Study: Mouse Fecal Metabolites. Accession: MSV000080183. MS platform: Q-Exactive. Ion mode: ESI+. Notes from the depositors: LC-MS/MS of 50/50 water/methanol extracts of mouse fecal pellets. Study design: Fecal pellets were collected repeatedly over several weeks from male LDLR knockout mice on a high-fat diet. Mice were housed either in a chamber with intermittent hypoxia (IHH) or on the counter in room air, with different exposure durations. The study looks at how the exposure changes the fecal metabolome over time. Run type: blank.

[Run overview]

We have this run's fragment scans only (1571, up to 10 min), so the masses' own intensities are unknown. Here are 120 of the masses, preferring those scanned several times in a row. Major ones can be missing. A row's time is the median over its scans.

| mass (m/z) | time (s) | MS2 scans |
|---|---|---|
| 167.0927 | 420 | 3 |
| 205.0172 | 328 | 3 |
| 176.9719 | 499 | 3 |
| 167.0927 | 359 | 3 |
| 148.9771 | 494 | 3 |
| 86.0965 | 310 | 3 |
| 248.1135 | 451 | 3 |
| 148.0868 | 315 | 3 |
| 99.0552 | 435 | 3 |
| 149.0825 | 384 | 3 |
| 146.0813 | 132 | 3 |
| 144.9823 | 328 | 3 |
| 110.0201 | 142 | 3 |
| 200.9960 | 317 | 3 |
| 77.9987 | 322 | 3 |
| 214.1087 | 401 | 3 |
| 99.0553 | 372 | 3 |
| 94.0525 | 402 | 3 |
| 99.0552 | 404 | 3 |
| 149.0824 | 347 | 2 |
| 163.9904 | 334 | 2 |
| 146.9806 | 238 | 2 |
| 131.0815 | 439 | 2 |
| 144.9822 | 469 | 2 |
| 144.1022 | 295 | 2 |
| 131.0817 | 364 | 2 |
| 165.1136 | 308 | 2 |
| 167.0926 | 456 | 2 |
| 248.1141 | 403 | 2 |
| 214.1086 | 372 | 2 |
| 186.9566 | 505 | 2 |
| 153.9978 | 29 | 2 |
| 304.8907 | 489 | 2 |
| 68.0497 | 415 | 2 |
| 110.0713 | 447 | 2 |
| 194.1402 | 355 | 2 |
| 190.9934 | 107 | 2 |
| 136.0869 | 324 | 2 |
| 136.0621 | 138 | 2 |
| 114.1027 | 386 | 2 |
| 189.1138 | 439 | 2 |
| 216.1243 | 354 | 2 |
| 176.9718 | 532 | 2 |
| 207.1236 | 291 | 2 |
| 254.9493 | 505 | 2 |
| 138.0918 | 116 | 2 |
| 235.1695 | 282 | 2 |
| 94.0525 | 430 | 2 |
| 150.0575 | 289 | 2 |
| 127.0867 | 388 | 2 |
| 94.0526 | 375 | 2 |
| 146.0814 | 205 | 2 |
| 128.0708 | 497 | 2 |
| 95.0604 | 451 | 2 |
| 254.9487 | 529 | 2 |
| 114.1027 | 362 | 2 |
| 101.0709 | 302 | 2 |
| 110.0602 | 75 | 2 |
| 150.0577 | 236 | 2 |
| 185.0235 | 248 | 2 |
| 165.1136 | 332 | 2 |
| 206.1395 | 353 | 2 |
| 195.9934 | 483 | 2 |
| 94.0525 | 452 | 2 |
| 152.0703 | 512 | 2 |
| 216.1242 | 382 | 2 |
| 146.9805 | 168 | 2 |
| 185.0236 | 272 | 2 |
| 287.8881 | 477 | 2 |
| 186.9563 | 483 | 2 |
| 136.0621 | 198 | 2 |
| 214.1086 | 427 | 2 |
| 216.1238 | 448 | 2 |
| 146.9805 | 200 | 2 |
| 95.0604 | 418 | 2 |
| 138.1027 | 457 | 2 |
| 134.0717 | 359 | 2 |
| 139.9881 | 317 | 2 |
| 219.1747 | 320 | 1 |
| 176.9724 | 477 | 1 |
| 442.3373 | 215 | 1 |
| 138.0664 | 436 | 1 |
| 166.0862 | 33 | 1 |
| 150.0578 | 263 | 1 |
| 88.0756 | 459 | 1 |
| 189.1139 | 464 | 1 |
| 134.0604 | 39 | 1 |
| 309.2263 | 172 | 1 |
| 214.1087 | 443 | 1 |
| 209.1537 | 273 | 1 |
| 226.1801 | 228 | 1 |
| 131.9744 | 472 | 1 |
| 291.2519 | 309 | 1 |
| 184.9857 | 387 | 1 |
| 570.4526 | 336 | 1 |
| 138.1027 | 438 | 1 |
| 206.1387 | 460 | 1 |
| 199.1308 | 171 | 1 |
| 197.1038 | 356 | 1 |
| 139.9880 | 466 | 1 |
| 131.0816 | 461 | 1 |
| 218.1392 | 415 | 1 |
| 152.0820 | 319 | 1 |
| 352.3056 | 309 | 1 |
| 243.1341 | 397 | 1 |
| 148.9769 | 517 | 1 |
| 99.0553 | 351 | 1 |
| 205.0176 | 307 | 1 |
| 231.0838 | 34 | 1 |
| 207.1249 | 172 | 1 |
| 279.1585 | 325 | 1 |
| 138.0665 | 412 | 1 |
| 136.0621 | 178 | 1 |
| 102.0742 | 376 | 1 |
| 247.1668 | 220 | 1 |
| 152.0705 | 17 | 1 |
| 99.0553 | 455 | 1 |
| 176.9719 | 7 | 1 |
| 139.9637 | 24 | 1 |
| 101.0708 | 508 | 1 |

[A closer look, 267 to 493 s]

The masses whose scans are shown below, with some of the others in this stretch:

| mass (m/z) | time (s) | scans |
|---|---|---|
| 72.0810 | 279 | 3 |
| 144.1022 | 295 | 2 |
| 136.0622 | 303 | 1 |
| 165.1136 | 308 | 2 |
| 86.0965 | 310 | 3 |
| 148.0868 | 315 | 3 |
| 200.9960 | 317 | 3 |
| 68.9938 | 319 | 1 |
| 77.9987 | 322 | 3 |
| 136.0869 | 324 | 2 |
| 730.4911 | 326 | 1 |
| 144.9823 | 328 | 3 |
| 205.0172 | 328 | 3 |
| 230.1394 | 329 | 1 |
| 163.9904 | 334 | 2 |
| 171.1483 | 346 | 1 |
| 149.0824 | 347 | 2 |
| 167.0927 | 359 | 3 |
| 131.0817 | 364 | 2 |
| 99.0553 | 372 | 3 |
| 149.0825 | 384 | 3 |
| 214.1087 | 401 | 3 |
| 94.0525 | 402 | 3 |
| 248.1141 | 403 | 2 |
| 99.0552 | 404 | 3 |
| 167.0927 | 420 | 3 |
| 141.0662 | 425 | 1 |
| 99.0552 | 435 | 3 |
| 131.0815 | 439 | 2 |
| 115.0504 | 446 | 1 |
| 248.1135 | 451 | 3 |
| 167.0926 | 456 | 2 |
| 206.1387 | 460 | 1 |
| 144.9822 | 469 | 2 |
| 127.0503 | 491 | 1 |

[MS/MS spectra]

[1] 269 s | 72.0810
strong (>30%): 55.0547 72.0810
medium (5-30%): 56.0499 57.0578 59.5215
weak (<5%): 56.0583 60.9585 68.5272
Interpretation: Likely formula C4H9N ([M+H]+, ion C4H10N+). (p = 0.90).
Candidates, with the chance of each: Pyrrolidine, C1CCNC1 as [M+H]+: 0.42 | 1-amino-2-methylpropan-2-ol, CC(C)(O)CN as [M+H-H2O]+: 0.05 | something else: 0.53
Assigned peaks: 72.0810 precursor | 56.0499 C3H6N+ (CH4 lost) | 55.0547 C4H7+ (NH3 lost)

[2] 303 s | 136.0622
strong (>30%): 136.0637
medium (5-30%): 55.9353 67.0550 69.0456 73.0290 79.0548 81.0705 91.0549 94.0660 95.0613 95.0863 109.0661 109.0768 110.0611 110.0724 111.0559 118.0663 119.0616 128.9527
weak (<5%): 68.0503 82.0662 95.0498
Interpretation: Ion formula probably C5H6N5+. This spectrum alone may not be enough to confirm it.

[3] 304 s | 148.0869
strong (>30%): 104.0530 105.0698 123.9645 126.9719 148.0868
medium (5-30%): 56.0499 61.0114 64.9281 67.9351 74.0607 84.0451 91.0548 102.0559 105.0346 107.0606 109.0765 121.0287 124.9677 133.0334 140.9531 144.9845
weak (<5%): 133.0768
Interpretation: Ion formula probably C8H10N3+. This scan alone may not settle the call. Some main peaks are unassigned, so the spectrum may be mixed.

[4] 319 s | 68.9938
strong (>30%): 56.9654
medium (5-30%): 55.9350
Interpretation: Reads as inorganic or metal-containing ion. (p = 0.80)

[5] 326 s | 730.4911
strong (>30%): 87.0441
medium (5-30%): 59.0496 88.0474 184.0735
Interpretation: Low-mass fragments fit 87.0441 C4H7O2+, 59.0496 C3H7O+. Tentative formulas, best first: C42H68NO9+ 0.11.

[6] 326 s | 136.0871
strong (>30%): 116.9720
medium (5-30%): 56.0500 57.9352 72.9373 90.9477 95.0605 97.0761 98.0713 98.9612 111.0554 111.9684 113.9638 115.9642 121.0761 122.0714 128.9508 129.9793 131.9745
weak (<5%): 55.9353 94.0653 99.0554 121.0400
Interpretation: Ion formula C7H10N3+; adduct and structure open. This scan alone may not settle the call. Some main peaks are unassigned, so the spectrum may be mixed.

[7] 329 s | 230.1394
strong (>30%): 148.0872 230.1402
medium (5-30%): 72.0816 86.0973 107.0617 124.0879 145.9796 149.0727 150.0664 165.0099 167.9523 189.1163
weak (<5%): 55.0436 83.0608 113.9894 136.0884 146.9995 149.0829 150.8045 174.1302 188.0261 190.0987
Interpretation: Ion formula probably C12H16N5+. This ion alone may not settle the call. (p = 0.78).
Assigned peaks: 230.1402 precursor | 149.0829 C7H9N4+ (C5H7N lost) | 148.0872 C8H10N3+ (C4H6N2 lost) | 136.0884 C7H10N3+ (C5H6N2 lost) | 124.0879 C6H10N3+ | 107.0617 C6H7N2+ | 86.0973 C5H12N+ | 83.0608 C4H7N2+ | 72.0816 C4H10N+

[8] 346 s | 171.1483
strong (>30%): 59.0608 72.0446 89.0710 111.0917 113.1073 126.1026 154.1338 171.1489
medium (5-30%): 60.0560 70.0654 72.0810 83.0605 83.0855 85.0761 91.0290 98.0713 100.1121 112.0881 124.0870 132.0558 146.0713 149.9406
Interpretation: Likely formula C9H18N2O ([M+H]+, ion C9H19N2O+). This scan alone may not settle the call. (p = 0.86).
Candidates for C9H18N2O [M+H]+, with the chance of each: 1-Cyclohexyl-3-ethylurea, CCNC(=O)NC1CCCCC1: 0.08 | 3-Cyclohexyl-1,1-dimethylurea, CN(C)C(=O)NC1CCCCC1: 0.03 | something else: 0.89
Assigned peaks: 171.1489 precursor | 113.1073 C6H13N2+ (C3H6O lost) | 111.0917 C6H11N2+ (C3H8O lost) | 100.1121 C6H14N+ (C3H5NO lost) | 89.0710 C3H9N2O+ (C6H10 lost) | 85.0761 C4H9N2+ (C5H10O lost) | 83.0855 C6H11+ (C3H8N2O lost) | 83.0605 C4H7N2+ (C5H12O lost) | 72.0810 C4H10N+ (C5H9NO lost) | 72.0446 C3H6NO+ (C6H13N lost) | 70.0654 C4H8N+ | 59.0608 C2H7N2+

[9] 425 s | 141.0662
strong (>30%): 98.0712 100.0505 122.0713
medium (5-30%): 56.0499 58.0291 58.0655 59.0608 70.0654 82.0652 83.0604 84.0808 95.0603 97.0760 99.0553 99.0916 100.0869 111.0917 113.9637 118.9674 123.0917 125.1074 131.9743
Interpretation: Likely formula C6H8N2O2 ([M+H]+, ion C6H9N2O2+). Some main peaks are unassigned, so the spectrum may be mixed.

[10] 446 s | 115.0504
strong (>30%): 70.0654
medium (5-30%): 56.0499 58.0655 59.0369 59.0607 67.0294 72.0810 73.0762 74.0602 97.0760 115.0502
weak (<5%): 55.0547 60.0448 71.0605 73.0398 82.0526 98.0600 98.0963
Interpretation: Ion formula probably C4H7N2O2+. This spectrum alone may not be enough to confirm it. Some main peaks are unassigned, so the spectrum may be mixed.

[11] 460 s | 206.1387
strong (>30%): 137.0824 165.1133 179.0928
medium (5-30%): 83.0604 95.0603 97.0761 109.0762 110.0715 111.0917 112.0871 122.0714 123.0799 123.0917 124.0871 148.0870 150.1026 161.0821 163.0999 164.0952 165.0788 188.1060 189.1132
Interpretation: Ion formula probably C10H16N5+. (p = 0.68).
Assigned peaks: 189.1132 C10H13N4+ (NH3 lost) | 165.1133 C8H13N4+ (C2H3N lost) | 161.0821 C8H9N4+ (C2H7N lost) | 150.1026 C8H12N3+ (C2H4N2 lost) | 148.0870 C8H10N3+ (C2H6N2 lost) | 137.0824 C6H9N4+ (C4H7N lost) | 124.0871 C6H10N3+ (C4H6N2 lost) | 123.0917 C7H11N2+ (C3H5N3 lost) | 122.0714 C6H8N3+ (C4H8N2 lost) | 112.0871 C5H10N3+ (C5H6N2 lost) | 111.0917 C6H11N2+ (C4H5N3 lost) | 110.0715 C5H8N3+ (C5H8N2 lost) | 109.0762 C6H9N2+ (C4H7N3 lost) | 97.0761 C5H9N2+ | 95.0603 C5H7N2+ | 83.0604 C4H7N2+

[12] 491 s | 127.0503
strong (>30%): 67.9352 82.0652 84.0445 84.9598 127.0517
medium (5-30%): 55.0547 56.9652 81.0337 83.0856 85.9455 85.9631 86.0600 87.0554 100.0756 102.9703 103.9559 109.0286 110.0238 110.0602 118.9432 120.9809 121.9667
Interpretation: Mass differences fit NH3 to 110.0238, HNCO to 84.0445. Low-mass fragments fit 110.0238 C5H4NO2+, 87.0554 C3H7N2O+, 55.0547 C4H7+.

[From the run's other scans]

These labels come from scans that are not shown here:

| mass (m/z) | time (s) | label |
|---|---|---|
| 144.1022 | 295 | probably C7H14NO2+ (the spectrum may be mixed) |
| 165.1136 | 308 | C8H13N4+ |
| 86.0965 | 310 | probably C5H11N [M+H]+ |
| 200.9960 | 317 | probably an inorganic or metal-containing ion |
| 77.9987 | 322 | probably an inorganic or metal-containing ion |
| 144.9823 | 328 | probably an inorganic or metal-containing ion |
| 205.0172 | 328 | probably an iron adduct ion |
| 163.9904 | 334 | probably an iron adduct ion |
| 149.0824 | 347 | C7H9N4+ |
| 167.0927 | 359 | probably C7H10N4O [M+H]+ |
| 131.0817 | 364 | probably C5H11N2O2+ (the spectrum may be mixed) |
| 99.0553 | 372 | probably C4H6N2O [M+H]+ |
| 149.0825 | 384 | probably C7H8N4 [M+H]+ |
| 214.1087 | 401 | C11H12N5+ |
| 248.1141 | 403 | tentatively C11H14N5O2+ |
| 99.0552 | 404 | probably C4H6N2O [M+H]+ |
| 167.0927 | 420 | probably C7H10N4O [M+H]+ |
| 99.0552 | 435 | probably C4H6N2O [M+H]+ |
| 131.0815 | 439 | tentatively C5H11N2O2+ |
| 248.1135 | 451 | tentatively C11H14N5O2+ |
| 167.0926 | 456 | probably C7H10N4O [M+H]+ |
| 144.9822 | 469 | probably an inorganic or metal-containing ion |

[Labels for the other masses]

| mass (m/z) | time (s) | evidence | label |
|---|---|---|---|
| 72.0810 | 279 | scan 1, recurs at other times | probably C4H9N [M+H]+ (perhaps background, or a peak's tail) |
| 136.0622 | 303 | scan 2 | tentatively C5H6N5+ |
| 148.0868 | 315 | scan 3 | tentatively C8H10N3+ (the spectrum may be mixed) |
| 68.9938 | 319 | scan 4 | probably an inorganic or metal-containing ion |
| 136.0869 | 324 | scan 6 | probably C7H10N3+ (the spectrum may be mixed) |
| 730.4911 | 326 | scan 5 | unknown |
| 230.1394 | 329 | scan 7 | tentatively C12H16N5+ |
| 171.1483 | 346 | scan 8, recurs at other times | probably C9H18N2O [M+H]+ (perhaps background, or a peak's tail) |
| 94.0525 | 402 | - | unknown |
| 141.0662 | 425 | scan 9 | probably C6H8N2O2 [M+H]+ (the spectrum may be mixed) |
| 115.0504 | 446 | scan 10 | tentatively C4H7N2O2+ (the spectrum may be mixed) |
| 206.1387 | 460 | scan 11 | tentatively C10H16N5+ |
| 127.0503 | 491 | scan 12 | unknown |